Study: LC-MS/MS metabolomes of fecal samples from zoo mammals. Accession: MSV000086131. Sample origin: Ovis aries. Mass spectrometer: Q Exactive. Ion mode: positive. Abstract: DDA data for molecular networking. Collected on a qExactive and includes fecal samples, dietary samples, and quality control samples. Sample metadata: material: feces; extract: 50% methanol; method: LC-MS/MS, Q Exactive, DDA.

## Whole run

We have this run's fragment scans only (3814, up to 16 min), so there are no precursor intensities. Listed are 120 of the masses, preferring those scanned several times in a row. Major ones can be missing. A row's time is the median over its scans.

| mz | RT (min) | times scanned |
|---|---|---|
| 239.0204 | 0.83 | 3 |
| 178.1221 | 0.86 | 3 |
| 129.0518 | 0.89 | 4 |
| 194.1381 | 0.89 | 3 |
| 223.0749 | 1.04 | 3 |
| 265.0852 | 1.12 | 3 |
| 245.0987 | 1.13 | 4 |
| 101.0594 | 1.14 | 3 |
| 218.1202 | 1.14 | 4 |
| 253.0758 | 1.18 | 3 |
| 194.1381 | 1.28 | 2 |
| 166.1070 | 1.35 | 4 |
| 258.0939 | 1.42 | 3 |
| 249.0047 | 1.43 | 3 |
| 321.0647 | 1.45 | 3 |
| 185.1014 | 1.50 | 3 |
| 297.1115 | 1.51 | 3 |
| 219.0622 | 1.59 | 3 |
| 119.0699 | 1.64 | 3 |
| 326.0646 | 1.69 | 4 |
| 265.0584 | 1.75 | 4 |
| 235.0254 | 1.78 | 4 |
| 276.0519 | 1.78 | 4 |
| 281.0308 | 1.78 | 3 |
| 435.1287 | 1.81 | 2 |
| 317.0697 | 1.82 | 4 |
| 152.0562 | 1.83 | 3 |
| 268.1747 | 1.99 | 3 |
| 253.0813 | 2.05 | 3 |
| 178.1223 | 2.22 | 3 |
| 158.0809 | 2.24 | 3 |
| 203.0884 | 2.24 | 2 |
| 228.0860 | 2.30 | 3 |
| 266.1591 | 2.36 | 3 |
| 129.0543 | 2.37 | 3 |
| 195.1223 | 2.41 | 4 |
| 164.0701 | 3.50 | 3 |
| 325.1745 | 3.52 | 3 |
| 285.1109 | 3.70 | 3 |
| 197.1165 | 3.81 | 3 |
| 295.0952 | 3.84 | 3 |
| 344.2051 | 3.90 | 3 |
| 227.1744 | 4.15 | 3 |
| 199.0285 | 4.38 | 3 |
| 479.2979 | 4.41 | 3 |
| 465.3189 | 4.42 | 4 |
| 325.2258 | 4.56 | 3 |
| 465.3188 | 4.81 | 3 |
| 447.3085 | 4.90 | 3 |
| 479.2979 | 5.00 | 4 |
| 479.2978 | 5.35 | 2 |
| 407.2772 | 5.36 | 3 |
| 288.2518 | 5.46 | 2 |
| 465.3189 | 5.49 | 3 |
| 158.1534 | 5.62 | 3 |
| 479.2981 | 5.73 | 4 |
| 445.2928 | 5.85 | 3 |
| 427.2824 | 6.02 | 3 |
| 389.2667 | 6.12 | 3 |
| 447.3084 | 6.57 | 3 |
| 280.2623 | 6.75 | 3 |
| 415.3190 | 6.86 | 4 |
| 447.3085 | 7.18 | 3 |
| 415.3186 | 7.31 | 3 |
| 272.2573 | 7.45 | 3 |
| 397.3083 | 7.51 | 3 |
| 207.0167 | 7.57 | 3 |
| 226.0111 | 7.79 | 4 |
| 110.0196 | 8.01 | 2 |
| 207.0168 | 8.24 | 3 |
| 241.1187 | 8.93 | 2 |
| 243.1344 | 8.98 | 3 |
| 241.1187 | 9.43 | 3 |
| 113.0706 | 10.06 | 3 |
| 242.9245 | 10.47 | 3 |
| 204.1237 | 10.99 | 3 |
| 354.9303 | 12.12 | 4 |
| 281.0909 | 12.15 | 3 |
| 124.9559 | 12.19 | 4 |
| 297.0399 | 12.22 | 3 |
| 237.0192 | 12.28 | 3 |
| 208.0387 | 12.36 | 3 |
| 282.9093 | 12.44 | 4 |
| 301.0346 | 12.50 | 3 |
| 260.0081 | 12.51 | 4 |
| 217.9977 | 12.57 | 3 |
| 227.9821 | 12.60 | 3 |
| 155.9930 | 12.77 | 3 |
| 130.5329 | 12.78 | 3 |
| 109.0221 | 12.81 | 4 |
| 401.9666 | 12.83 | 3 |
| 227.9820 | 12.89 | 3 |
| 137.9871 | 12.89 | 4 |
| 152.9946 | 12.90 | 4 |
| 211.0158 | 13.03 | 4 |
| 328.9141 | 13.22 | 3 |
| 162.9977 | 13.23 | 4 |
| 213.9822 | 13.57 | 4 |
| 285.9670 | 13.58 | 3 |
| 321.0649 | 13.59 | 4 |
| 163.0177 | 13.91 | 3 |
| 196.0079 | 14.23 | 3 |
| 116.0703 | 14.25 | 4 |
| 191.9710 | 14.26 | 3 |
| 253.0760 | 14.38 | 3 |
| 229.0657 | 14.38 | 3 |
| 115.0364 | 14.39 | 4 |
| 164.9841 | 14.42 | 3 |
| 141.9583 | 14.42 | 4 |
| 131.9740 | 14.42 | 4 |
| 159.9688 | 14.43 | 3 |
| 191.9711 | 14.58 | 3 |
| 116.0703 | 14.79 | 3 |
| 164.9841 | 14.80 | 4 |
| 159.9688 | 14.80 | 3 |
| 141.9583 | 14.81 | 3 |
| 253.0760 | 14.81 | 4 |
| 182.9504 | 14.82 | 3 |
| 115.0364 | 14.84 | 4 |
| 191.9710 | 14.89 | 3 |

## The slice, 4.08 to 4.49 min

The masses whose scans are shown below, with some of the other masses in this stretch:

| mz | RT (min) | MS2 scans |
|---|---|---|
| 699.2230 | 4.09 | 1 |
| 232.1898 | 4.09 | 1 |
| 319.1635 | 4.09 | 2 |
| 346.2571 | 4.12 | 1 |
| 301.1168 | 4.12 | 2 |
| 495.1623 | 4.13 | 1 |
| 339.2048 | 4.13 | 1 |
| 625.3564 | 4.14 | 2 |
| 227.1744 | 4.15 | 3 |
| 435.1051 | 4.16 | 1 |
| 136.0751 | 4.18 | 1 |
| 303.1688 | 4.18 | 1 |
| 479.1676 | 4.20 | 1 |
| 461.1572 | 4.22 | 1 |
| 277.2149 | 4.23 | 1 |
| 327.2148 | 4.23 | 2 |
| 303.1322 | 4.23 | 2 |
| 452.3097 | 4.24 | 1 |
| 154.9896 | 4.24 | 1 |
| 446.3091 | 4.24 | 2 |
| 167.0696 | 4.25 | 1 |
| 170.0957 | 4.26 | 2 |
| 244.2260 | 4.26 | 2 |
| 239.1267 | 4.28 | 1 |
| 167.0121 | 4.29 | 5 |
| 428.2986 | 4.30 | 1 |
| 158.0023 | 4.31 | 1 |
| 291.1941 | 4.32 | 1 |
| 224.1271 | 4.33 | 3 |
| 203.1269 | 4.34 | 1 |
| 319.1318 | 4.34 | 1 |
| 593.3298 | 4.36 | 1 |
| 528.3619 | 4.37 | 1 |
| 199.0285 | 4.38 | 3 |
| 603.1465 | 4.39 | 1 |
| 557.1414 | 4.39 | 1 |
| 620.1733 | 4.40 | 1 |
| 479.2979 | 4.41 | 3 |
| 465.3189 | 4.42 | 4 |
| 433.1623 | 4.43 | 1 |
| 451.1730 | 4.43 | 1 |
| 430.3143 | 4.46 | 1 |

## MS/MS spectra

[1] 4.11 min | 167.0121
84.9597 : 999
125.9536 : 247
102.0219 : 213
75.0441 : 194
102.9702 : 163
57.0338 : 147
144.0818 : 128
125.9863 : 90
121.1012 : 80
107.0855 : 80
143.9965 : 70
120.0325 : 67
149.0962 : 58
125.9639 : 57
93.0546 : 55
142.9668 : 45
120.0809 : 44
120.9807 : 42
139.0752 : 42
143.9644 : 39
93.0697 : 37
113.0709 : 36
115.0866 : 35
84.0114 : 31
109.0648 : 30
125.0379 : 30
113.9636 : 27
Reads as calcium adduct ion (CaC5H7N2O2+).

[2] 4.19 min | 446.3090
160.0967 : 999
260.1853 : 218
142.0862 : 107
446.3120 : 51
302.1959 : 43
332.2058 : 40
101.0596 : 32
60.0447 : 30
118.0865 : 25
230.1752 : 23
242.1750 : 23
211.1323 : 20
Tentative composition C23H44NO7+.
Possible structures for C23H43NO7 [M+H]+ (probability):
- CCC1CCC(C)C(OC2C(C)CC(C)C(OC3OCC(C)(O)C(NC)C3O)C2O)O1 (0.33)
- none of these (0.67)
Peak formulas, by exact mass:
- m/z 142.0862 C7H12NO2+
- m/z 160.0967 C7H14NO3+
- m/z 260.1853 C13H26NO4+
- m/z 302.1959 C15H28NO5+
- m/z 446.3120 C23H44NO7+ (precursor)

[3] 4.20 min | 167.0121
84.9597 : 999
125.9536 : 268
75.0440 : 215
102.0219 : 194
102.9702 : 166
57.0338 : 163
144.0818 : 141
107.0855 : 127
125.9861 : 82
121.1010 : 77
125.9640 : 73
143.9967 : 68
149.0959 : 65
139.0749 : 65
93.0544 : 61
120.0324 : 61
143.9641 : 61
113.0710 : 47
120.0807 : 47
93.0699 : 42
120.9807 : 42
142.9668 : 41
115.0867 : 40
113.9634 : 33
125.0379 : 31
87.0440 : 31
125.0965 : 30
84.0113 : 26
Reads as calcium adduct ion (CaC5H7N2O2+).

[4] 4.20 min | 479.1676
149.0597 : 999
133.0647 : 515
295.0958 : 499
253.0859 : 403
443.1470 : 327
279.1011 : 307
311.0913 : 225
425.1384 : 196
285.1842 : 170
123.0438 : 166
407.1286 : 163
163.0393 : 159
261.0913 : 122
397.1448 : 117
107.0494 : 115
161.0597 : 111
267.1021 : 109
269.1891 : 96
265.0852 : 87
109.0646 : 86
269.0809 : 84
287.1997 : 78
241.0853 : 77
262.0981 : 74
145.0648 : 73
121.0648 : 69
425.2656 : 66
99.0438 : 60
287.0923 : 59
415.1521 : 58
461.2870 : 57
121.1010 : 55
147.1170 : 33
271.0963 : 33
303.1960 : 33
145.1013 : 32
C27H27O8+; most likely C27H26O8 as [M+H]+. No structure assigned.
Peak formulas, by exact mass:
- m/z 99.0438 C5H7O2+
- m/z 107.0494 C7H7O+
- m/z 109.0646 C7H9O+
- m/z 121.0648 C8H9O+
- m/z 121.1010 C9H13+
- m/z 123.0438 C7H7O2+
- m/z 133.0647 C9H9O+
- m/z 145.0648 C10H9O+
- m/z 149.0597 C9H9O2+
- m/z 161.0597 C10H9O2+
- m/z 163.0393 C9H7O3+
- m/z 241.0853 C15H13O3+
- m/z 253.0859 C16H13O3+
- m/z 261.0913 C18H13O2+
- m/z 265.0852 C17H13O3+
- m/z 267.1021 C17H15O3+
- m/z 269.0809 C16H13O4+
- m/z 279.1011 C18H15O3+
- m/z 287.0923 C16H15O5+
- m/z 295.0958 C18H15O4+
- m/z 311.0913 C18H15O5+
- m/z 407.1286 C27H19O4+
- m/z 415.1521 C26H23O5+ (CH2O2 + H2O lost)
- m/z 425.1384 C27H21O5+ (3 H2O lost)
- m/z 443.1470 C27H23O6+ (2 H2O lost)

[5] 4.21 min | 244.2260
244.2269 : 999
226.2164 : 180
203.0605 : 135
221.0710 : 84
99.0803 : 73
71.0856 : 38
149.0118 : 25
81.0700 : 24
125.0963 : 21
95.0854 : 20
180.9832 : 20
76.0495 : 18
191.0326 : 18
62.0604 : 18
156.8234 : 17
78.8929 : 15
C14H30NO2+; most likely C14H29NO2 as [M+H]+. No structure assigned.
Peak formulas, by exact mass:
- m/z 62.0604 C2H8NO+
- m/z 71.0856 C5H11+
- m/z 81.0700 C6H9+
- m/z 95.0854 C7H11+
- m/z 99.0803 C6H11O+
- m/z 125.0963 C8H13O+
- m/z 226.2164 C14H28NO+ (H2O lost)
- m/z 244.2269 C14H30NO2+ (precursor)

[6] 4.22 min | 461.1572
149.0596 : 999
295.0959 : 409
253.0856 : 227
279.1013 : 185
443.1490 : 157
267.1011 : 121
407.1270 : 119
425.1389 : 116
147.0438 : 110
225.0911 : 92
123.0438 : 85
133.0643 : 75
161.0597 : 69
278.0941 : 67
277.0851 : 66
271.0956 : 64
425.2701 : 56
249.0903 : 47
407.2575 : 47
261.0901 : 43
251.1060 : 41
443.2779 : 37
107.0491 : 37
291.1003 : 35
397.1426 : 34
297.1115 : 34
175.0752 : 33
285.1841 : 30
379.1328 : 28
Comes out with scan 4, and the two masses fit one molecule, C27H26O8, as [M+H]+ there and [M+H-H2O]+ here. The ion is then C27H25O7+.
Peak formulas, by exact mass:
- m/z 123.0438 C7H7O2+
- m/z 133.0643 C9H9O+
- m/z 147.0438 C9H7O2+
- m/z 149.0596 C9H9O2+
- m/z 161.0597 C10H9O2+
- m/z 225.0911 C15H13O2+
- m/z 249.0903 C17H13O2+
- m/z 251.1060 C17H15O2+
- m/z 253.0856 C16H13O3+
- m/z 261.0901 C18H13O2+
- m/z 267.1011 C17H15O3+
- m/z 271.0956 C16H15O4+
- m/z 277.0851 C18H13O3+
- m/z 279.1013 C18H15O3+
- m/z 295.0959 C18H15O4+
- m/z 407.1270 C27H19O4+ (3 H2O lost)
- m/z 425.1389 C27H21O5+ (2 H2O lost)
- m/z 443.1490 C27H23O6+ (H2O lost)

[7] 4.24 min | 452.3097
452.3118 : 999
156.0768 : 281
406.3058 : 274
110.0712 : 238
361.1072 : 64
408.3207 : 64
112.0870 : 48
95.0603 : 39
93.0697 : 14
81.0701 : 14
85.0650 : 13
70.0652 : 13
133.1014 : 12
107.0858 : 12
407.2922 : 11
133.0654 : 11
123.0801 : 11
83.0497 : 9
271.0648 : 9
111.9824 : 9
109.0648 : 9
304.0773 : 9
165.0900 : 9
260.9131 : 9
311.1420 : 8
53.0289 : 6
C24H42N3O5+; most likely C24H41N3O5 as [M+H]+. No structure assigned. Class: Carboxylic acids and derivatives.
Possible structures for C24H41N3O5 [M+H]+ (probability):
- O=C(O)CCCCCCCCCCCCCCCCC(=O)NC(Cc1cnc[nH]1)C(=O)O (in silico) (0.12)
- O=C(CCCCCCCC1OC1CCCCCCCCO)NC(Cc1cnc[nH]1)C(=O)O (in silico) (0.04)
- none of these (0.84)
Peak formulas, by exact mass:
- m/z 70.0652 C4H8N+
- m/z 81.0701 C6H9+
- m/z 85.0650 C5H9O+
- m/z 93.0697 C7H9+
- m/z 95.0603 C5H7N2+
- m/z 107.0858 C8H11+
- m/z 110.0712 C5H8N3+
- m/z 112.0870 C5H10N3+
- m/z 133.1014 C10H13+
- m/z 156.0768 C6H10N3O2+
- m/z 406.3058 C23H40N3O3+ (CH2O2 lost)
- m/z 408.3207 C23H42N3O3+ (CO2 lost)
- m/z 452.3118 C24H42N3O5+ (precursor)

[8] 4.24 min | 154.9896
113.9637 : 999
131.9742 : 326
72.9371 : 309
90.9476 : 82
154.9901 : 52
Reads as inorganic or metal-containing ion.

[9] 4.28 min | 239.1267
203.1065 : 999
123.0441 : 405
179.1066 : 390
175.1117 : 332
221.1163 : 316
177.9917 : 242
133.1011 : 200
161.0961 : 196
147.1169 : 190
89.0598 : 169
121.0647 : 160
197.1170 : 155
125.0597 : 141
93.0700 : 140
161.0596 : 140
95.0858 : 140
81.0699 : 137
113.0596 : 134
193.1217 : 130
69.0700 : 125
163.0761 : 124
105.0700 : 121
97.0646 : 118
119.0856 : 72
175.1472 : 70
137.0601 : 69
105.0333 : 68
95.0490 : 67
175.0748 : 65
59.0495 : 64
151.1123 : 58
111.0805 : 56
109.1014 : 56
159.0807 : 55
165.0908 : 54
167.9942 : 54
C13H19O4+; most likely C13H18O4 as [M+H]+. No structure assigned.
Peak formulas, by exact mass:
- m/z 59.0495 C3H7O+
- m/z 69.0700 C5H9+
- m/z 81.0699 C6H9+
- m/z 89.0598 C4H9O2+
- m/z 93.0700 C7H9+
- m/z 95.0490 C6H7O+
- m/z 95.0858 C7H11+
- m/z 97.0646 C6H9O+
- m/z 105.0333 C7H5O+
- m/z 105.0700 C8H9+
- m/z 109.1014 C8H13+
- m/z 111.0805 C7H11O+
- m/z 113.0596 C6H9O2+
- m/z 119.0856 C9H11+
- m/z 121.0647 C8H9O+
- m/z 123.0441 C7H7O2+
- m/z 125.0597 C7H9O2+
- m/z 133.1011 C10H13+
- m/z 137.0601 C8H9O2+
- m/z 147.1169 C11H15+ (C2H4O4 lost)
- m/z 151.1123 C10H15O+ (C3H4O3 lost)
- m/z 159.0807 C11H11O+
- m/z 161.0596 C10H9O2+
- m/z 161.0961 C11H13O+ (C2H6O3 lost)
- m/z 163.0761 C10H11O2+ (C3H8O2 lost)
- m/z 165.0908 C10H13O2+ (C3H6O2 lost)
- m/z 175.0748 C11H11O2+
- m/z 175.1117 C12H15O+ (CH2O2 + H2O lost)
- m/z 179.1066 C11H15O2+ (C2H4O2 lost)
- m/z 193.1217 C12H17O2+ (CH2O2 lost)
- m/z 197.1170 C11H17O3+ (C2H2O lost)
- m/z 203.1065 C13H15O2+ (2 H2O lost)
- m/z 221.1163 C13H17O3+ (H2O lost)

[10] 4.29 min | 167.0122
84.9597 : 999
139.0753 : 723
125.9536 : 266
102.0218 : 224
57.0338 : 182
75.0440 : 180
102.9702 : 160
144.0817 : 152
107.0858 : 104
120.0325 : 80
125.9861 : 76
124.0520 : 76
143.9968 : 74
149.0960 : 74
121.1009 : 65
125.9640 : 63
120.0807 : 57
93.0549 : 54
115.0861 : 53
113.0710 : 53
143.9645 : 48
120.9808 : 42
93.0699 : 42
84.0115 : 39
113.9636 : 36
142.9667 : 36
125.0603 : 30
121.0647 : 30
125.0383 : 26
Reads as inorganic or metal-containing ion. A better scan would help confirm this.

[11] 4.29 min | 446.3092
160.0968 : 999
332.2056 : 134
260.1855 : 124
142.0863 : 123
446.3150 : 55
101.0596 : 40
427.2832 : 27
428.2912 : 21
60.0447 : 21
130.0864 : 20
Tentative composition C23H44NO7+.
Possible structures for C23H43NO7 [M+H]+ (probability):
- CCC1CCC(C)C(OC2C(C)CC(C)C(OC3OCC(C)(O)C(NC)C3O)C2O)O1 (0.19)
- none of these (0.81)
Peak formulas, by exact mass:
- m/z 142.0863 C7H12NO2+
- m/z 160.0968 C7H14NO3+
- m/z 260.1855 C13H26NO4+
- m/z 332.2056 C16H30NO6+
- m/z 446.3150 C23H44NO7+ (precursor)

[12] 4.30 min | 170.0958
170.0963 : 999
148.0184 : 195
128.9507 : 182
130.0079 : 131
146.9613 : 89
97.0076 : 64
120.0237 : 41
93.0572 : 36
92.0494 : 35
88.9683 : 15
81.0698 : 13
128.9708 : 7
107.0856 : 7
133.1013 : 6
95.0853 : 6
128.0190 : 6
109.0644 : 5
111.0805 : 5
Tentative composition C12H12N+.

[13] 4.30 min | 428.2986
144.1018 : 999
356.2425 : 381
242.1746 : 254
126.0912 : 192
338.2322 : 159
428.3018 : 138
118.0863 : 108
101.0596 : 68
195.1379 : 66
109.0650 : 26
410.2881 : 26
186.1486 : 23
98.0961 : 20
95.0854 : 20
Tentative composition C23H42NO6+.
Peak formulas, by exact mass:
- m/z 101.0596 C5H9O2+
- m/z 118.0863 C5H12NO2+
- m/z 126.0912 C7H12NO+
- m/z 144.1018 C7H14NO2+
- m/z 195.1379 C12H19O2+
- m/z 242.1746 C13H24NO3+
- m/z 338.2322 C19H32NO4+ (C4H10O2 lost)
- m/z 356.2425 C19H34NO5+ (C4H8O lost)
- m/z 428.3018 C23H42NO6+ (precursor)

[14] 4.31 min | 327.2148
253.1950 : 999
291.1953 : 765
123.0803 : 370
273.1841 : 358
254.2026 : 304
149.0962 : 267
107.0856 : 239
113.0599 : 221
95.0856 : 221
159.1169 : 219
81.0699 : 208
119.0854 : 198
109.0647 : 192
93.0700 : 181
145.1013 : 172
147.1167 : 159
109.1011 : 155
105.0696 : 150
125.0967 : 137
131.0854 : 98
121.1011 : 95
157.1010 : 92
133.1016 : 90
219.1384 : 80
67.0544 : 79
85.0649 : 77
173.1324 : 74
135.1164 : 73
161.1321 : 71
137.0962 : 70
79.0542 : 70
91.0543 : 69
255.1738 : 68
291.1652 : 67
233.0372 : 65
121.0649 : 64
Tentative composition C18H31O5+. A better scan would help confirm this.
Possible structures (probability):
- delta14-10-PhytoF, CCC(O)C=CC1OC(C(O)CCCCCCCC(=O)O)CC1O as [M+H-H2O]+ (0.04)
- CCC(O)C1CC(C=CC=CCCCCCCCC(=O)O)OO1 as [M+H]+ (0.03)
- none of these (0.93)
Peak formulas, by exact mass:
- m/z 67.0544 C5H7+
- m/z 79.0542 C6H7+
- m/z 81.0699 C6H9+
- m/z 85.0649 C5H9O+
- m/z 91.0543 C7H7+
- m/z 93.0700 C7H9+
- m/z 95.0856 C7H11+
- m/z 105.0696 C8H9+
- m/z 107.0856 C8H11+
- m/z 109.0647 C7H9O+
- m/z 109.1011 C8H13+
- m/z 113.0599 C6H9O2+
- m/z 119.0854 C9H11+
- m/z 121.0649 C8H9O+
- m/z 121.1011 C9H13+
- m/z 123.0803 C8H11O+
- m/z 125.0967 C8H13O+
- m/z 131.0854 C10H11+
- m/z 133.1016 C10H13+
- m/z 135.1164 C10H15+
- m/z 137.0962 C9H13O+
- m/z 145.1013 C11H13+
- m/z 147.1167 C11H15+
- m/z 149.0962 C10H13O+
- m/z 157.1010 C12H13+
- m/z 159.1169 C12H15+
- m/z 161.1321 C12H17+
- m/z 173.1324 C13H17+
- m/z 255.1738 C18H23O+
- m/z 273.1841 C18H25O2+ (3 H2O lost)
- m/z 291.1953 C18H27O3+ (2 H2O lost)

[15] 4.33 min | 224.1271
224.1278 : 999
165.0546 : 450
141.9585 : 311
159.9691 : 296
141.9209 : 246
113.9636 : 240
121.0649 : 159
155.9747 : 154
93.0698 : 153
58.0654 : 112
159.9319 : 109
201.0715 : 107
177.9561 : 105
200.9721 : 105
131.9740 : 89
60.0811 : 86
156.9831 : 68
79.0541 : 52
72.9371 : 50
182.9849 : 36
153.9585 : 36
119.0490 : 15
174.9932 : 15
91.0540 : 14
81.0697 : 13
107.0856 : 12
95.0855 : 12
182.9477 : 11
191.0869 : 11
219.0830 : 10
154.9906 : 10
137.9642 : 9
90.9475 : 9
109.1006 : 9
Composition C12H18NO3+; not identified further. A better scan would help confirm this.

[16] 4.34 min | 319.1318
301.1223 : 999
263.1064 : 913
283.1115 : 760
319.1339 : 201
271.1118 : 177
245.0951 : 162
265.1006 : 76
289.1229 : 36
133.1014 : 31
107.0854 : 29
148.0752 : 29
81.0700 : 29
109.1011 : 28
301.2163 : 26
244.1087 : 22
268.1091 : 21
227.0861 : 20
Composition C21H19O3+; not identified further.
Peak formulas, by exact mass:
- m/z 245.0951 C18H13O+ (C3H6O2 lost)
- m/z 263.1064 C18H15O2+ (C3H4O lost)
- m/z 265.1006 C21H13+ (3 H2O lost)
- m/z 271.1118 C20H15O+ (CH4O2 lost)
- m/z 283.1115 C21H15O+ (2 H2O lost)
- m/z 301.1223 C21H17O2+ (H2O lost)
- m/z 319.1339 C21H19O3+ (precursor)

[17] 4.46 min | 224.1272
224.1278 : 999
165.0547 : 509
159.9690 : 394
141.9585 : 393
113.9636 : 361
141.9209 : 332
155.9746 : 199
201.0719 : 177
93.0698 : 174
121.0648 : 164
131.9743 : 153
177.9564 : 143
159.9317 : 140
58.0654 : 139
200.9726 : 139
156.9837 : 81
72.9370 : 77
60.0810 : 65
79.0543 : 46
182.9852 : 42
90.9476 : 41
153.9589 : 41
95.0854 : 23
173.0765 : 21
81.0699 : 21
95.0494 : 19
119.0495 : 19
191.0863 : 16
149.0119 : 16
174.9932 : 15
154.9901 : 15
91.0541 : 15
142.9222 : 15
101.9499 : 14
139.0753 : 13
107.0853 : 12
Composition C12H18NO3+; not identified further. A better scan would help confirm this. Some main peaks are unassigned, so the spectrum may be mixed.

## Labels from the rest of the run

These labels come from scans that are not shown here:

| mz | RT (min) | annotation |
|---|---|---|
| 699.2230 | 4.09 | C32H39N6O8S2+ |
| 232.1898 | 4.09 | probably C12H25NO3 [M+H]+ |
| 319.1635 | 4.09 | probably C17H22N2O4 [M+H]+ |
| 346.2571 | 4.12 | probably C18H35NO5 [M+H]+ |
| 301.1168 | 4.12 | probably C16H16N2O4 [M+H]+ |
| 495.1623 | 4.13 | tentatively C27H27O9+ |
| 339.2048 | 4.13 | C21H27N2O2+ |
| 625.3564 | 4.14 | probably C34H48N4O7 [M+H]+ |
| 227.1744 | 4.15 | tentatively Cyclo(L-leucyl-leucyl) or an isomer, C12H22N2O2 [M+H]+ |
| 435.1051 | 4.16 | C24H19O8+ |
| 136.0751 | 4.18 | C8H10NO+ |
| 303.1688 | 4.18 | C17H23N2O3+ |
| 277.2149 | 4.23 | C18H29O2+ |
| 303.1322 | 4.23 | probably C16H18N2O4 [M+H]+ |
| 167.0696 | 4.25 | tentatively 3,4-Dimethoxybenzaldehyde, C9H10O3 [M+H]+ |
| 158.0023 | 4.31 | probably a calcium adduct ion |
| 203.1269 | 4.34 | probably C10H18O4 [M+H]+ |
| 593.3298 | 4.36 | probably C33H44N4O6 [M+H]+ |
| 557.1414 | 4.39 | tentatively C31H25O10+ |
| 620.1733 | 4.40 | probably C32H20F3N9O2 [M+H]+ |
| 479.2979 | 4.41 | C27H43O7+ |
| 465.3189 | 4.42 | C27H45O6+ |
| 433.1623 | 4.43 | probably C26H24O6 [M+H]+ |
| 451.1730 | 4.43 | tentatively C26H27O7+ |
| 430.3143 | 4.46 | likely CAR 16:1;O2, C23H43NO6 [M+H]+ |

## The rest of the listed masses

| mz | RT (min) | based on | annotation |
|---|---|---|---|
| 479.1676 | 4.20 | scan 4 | probably C27H26O8 [M+H]+ |
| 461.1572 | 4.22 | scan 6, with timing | probably [M+H-H2O]+ of the molecule that gives 479.1676 (C27H26O8) |
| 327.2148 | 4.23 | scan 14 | tentatively C18H31O5+ |
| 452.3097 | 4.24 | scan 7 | probably C24H41N3O5 [M+H]+ |
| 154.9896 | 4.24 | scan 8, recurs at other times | probably an inorganic or metal-containing ion (perhaps background, or a peak's tail) |
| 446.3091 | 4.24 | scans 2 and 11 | tentatively C23H44NO7+ |
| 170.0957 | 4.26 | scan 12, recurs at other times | tentatively C12H12N+ (perhaps background, or a peak's tail) |
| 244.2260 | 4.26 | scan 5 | probably C14H29NO2 [M+H]+ |
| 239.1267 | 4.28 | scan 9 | probably C13H18O4 [M+H]+ |
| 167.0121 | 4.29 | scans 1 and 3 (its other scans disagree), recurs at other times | probably a calcium adduct ion (perhaps background, or a peak's tail) |
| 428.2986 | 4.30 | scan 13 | tentatively C23H42NO6+ |
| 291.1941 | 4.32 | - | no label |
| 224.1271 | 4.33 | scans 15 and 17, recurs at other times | probably C12H18NO3+ (perhaps background, or a peak's tail) |
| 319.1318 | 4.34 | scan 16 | C21H19O3+ |
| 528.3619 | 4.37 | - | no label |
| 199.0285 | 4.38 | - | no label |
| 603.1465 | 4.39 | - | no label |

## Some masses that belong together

- At 4.20 min, 2 masses probably come from one molecule, C27H26O8: 479.1676 [M+H]+ and 461.1572 [M+H-H2O]+.